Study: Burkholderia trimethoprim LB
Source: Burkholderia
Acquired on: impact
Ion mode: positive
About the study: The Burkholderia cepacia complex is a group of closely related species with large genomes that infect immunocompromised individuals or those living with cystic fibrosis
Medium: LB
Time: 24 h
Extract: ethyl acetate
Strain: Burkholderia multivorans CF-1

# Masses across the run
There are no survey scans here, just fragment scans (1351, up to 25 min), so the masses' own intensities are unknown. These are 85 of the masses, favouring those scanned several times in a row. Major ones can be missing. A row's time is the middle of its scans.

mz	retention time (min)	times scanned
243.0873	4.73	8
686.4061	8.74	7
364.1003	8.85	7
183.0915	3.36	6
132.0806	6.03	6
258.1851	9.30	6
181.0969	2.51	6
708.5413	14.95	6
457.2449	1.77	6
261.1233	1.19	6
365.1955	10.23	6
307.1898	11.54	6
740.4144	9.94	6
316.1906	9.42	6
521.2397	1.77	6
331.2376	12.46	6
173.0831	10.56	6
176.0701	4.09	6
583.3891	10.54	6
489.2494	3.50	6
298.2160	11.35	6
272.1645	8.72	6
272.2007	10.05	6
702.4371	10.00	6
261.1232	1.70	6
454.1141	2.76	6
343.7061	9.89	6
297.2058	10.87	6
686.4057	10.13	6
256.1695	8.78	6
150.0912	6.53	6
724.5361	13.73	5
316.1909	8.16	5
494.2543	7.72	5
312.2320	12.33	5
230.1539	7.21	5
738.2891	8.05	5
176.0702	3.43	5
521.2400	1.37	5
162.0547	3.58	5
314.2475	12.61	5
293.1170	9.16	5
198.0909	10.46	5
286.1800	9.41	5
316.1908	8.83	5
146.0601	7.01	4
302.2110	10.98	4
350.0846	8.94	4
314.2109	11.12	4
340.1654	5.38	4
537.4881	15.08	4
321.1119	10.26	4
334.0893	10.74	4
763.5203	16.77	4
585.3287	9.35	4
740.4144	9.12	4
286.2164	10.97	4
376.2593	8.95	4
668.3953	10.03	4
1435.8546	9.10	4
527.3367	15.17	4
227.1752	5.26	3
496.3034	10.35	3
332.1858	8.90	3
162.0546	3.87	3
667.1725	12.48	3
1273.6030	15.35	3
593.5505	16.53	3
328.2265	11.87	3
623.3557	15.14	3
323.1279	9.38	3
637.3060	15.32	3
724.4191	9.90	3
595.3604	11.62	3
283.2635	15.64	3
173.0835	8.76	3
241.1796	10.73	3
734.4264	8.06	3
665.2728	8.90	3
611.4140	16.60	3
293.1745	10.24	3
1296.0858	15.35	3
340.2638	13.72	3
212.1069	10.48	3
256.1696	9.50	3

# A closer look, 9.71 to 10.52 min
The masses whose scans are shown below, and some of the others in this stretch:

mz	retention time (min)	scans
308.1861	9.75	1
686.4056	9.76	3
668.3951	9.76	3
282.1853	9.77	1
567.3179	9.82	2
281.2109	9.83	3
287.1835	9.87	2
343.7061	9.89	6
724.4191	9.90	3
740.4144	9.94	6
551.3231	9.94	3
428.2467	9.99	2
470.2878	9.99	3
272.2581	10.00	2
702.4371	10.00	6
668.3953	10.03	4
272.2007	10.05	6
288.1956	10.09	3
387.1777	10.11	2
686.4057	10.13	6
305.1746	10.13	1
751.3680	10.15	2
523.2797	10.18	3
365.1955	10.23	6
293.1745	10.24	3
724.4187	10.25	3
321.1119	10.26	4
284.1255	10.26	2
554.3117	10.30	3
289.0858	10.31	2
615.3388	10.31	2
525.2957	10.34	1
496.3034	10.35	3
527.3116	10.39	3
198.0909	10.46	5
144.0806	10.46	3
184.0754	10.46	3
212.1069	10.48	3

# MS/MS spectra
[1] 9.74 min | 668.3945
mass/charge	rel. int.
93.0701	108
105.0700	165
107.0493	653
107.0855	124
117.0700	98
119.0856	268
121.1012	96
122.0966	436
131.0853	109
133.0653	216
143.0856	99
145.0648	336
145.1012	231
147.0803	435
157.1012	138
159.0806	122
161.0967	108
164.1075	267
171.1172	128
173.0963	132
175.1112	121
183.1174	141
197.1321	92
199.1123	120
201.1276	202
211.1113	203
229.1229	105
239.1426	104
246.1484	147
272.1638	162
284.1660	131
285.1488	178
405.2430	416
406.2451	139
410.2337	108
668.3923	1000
Low-mass fragments fit 171.1172 C13H15+, 157.1012 C12H13+, 145.1012 C11H13+, 143.0856 C11H11+, 131.0853 C10H11+, 122.0966 C8H12N+, 121.1012 C9H13+, 119.0856 C9H11+, 117.0700 C9H9+, 107.0855 C8H11+, 107.0493 C7H7O+, 105.0700 C8H9+, 93.0701 C7H9+. No formula scored well. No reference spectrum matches.

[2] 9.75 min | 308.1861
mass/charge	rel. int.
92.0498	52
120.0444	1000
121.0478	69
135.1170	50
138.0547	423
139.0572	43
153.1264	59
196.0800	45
Ion C17H26NO4+, likely [M+H]+ of C17H25NO4; structure open. Estimated probability 0.98. Likely class: Benzene and substituted derivatives.
Possible structures for C17H25NO4 [M+H]+ (probability):
  O=C(CCCCCCCCCO)Nc1ccccc1C(=O)O (in silico) 0.15
  none of these 0.85
Peak formulas, by exact mass:
  92.0498: C6H6N+
  120.0444: C7H6NO+
  135.1170: C10H15+
  138.0547: C7H8NO2+
  153.1264: C10H17O+

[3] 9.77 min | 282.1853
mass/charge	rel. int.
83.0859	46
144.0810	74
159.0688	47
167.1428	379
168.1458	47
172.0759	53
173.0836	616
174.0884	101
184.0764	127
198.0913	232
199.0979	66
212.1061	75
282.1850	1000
Ion C19H24NO+, likely [M+H]+ of C19H23NO; structure open. Estimated probability 0.82. Likely class: Quinolines and derivatives.
Possible structures for C19H23NO [M+H]+ (probability):
  CCCC=CCC=CCc1[nH]c2ccccc2c(=O)c1C (in silico) 0.11
  none of these 0.89
Peak formulas, by exact mass:
  83.0859: C6H11+
  144.0810: C10H10N+
  167.1428: C11H19O+
  172.0759: C11H10NO+
  173.0836: C11H11NO+•
  184.0764: C12H10NO+
  198.0913: C13H12NO+
  212.1061: C14H14NO+
  282.1850: C19H24NO+ precursor

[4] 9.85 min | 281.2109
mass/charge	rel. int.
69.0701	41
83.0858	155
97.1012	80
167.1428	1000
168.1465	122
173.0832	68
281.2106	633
Best ion formula, uncertain: C17H29O3+. Estimated probability 0.81.
Peak formulas, by exact mass:
  69.0701: C5H9+
  83.0858: C6H11+
  97.1012: C7H13+
  167.1428: C11H19O+
  281.2106: C17H29O3+ precursor

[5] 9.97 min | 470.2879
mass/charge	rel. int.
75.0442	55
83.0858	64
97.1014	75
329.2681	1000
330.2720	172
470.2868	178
Ion formula C21H45NO8P+; adduct and structure open. Estimated probability 0.96. Likely class: Glycerophospholipids.
Peak formulas, by exact mass:
  75.0442: C3H7O2+
  83.0858: C6H11+
  97.1014: C7H13+
  329.2681: C19H37O4+
  470.2868: C21H45NO8P+ precursor

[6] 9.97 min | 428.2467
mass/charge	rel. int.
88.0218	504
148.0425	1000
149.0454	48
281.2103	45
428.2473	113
Formula candidates: C22H38NO5S+ 0.56. Top candidate: [M+H]+ of C22H37NO5S. Under C22H38NO5S+: fragment formulas: 281.2103 C17H29O3+, 148.0425 C5H10NO2S+, 88.0218 C3H6NS+. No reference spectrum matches.

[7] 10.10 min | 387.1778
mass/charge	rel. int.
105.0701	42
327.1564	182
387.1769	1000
Ion formula C20H28NaO6+; adduct and structure open. Estimated probability 0.99.
Peak formulas, by exact mass:
  105.0701: C8H9+
  327.1564: C18H24NaO4+
  387.1769: C20H28NaO6+ precursor

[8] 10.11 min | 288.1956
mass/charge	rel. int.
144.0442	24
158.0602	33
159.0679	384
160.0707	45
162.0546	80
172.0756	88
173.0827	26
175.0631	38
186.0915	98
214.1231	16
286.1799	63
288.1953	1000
Ion formula C18H26NO2+; adduct and structure open. Estimated probability 1.00. Likely class: Quinolines and derivatives.
Peak formulas, by exact mass:
  144.0442: C9H6NO+
  158.0602: C10H8NO+
  159.0679: C10H9NO+•
  162.0546: C9H8NO2+
  172.0756: C11H10NO+
  186.0915: C12H12NO+
  214.1231: C14H16NO+
  288.1953: C18H26NO2+ precursor

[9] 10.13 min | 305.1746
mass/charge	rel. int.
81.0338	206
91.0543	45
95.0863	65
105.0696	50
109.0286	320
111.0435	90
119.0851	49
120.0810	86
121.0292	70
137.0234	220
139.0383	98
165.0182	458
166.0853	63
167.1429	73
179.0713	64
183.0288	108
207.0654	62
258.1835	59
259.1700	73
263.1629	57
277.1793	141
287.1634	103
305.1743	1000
Formula only (level 4): ion C18H25O4+; adduct uncertain.
Peak formulas, by exact mass:
  81.0338: C5H5O+
  91.0543: C7H7+
  95.0863: C7H11+
  105.0696: C8H9+
  109.0286: C6H5O2+
  111.0435: C6H7O2+
  119.0851: C9H11+
  121.0292: C7H5O2+
  137.0234: C7H5O3+
  139.0383: C7H7O3+
  165.0182: C8H5O4+
  167.1429: C11H19O+
  207.0654: C11H11O4+
  259.1700: C17H23O2+
  277.1793: C17H25O3+
  287.1634: C18H23O3+
  305.1743: C18H25O4+ precursor

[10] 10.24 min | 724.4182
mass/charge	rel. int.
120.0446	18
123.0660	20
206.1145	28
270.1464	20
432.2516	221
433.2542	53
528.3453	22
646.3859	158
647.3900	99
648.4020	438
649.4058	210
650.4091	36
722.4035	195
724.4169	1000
Formula candidates: C43H59NNaO7+ 0.15. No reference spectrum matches.

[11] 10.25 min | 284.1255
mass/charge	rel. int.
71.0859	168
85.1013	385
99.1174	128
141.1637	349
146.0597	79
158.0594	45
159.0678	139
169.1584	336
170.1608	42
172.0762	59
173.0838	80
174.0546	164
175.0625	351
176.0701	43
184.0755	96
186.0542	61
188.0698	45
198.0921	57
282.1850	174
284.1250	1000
Likely calcium adduct ion: CaC8H24N2O6+. Estimated probability 0.52.

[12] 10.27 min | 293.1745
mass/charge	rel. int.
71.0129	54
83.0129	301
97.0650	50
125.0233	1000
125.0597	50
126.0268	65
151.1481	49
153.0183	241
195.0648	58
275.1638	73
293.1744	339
Ion formula C17H25O4+; adduct and structure open. Estimated probability 0.99.
Peak formulas, by exact mass:
  71.0129: C3H3O2+
  83.0129: C4H3O2+
  97.0650: C6H9O+
  125.0233: C6H5O3+
  125.0597: C7H9O2+
  151.1481: C11H19+
  153.0183: C7H5O4+
  195.0648: C10H11O4+
  275.1638: C17H23O3+
  293.1744: C17H25O4+ precursor

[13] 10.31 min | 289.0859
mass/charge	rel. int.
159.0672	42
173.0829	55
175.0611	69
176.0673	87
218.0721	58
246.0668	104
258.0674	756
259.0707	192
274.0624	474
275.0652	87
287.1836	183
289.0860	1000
Best ion formula, uncertain: C19H13O3+. Estimated probability 0.86.
Peak formulas, by exact mass:
  246.0668: C17H10O2+•
  258.0674: C18H10O2+•
  274.0624: C18H10O3+•
  289.0860: C19H13O3+ precursor

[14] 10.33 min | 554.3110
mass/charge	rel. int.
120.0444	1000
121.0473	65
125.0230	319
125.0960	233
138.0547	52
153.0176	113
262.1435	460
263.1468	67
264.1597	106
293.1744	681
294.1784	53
Formula candidates: C32H44NO7+ 0.87. Under C32H44NO7+: peaks explained: 293.1744 C17H25O4+, 264.1597 C15H22NO3+, 262.1435 C15H20NO3+, 153.0176 C7H5O4+, 138.0547 C7H8NO2+, 125.0960 C8H13O+, 125.0230 C6H5O3+, 120.0444 C7H6NO+. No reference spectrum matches.

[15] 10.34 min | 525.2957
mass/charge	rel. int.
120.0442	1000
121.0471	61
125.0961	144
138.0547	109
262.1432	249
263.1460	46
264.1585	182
Formula candidates: C30H41N2O6+ 0.60. Under C30H41N2O6+: fragment formulas: 264.1585 C15H22NO3+, 262.1432 C15H20NO3+, 138.0547 C7H8NO2+, 125.0961 C8H13O+, 120.0442 C7H6NO+. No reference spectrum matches.

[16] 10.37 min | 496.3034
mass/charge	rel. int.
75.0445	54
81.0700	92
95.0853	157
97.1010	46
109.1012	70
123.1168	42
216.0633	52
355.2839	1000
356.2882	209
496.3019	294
Ion formula C23H47NO8P+; adduct and structure open. Estimated probability 1.00. Likely class: Glycerophospholipids.
Peak formulas, by exact mass:
  75.0445: C3H7O2+
  81.0700: C6H9+
  95.0853: C7H11+
  97.1010: C7H13+
  109.1012: C8H13+
  123.1168: C9H15+
  216.0633: C5H15NO6P+
  355.2839: C21H39O4+
  496.3019: C23H47NO8P+ precursor

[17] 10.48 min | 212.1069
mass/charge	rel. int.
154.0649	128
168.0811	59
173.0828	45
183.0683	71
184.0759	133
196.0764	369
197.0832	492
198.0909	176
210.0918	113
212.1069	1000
Ion formula C14H14NO+; adduct and structure open. Estimated probability 1.00.
Peak formulas, by exact mass:
  154.0649: C11H8N+
  168.0811: C12H10N+
  183.0683: C12H9NO+•
  184.0759: C12H10NO+
  196.0764: C13H10NO+
  197.0832: C13H11NO+•
  198.0909: C13H12NO+
  212.1069: C14H14NO+ precursor

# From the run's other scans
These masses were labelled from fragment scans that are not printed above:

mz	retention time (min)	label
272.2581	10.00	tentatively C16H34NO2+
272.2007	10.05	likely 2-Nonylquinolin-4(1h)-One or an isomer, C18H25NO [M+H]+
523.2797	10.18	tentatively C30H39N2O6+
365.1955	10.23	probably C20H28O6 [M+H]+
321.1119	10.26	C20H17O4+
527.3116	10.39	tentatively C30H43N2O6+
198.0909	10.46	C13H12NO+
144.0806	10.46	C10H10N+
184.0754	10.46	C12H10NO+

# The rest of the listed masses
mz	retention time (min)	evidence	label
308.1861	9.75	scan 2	probably C17H25NO4 [M+H]+
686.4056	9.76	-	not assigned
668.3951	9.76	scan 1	not assigned
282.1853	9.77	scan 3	probably C19H23NO [M+H]+
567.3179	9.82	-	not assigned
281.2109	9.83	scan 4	tentatively C17H29O3+
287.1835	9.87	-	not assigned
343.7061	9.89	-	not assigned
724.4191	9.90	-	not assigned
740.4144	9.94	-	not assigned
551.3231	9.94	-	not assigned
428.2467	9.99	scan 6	not assigned
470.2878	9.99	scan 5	C21H45NO8P+
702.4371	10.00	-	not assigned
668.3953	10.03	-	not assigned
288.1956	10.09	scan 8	C18H26NO2+
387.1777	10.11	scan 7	C20H28NaO6+
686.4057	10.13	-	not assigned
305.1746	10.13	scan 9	C18H25O4+
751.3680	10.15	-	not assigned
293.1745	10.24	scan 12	C17H25O4+
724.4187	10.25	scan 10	not assigned
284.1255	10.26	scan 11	probably a calcium adduct ion
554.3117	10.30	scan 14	not assigned
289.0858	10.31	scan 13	tentatively C19H13O3+
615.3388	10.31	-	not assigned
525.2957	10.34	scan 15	not assigned
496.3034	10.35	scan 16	C23H47NO8P+
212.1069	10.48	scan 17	C14H14NO+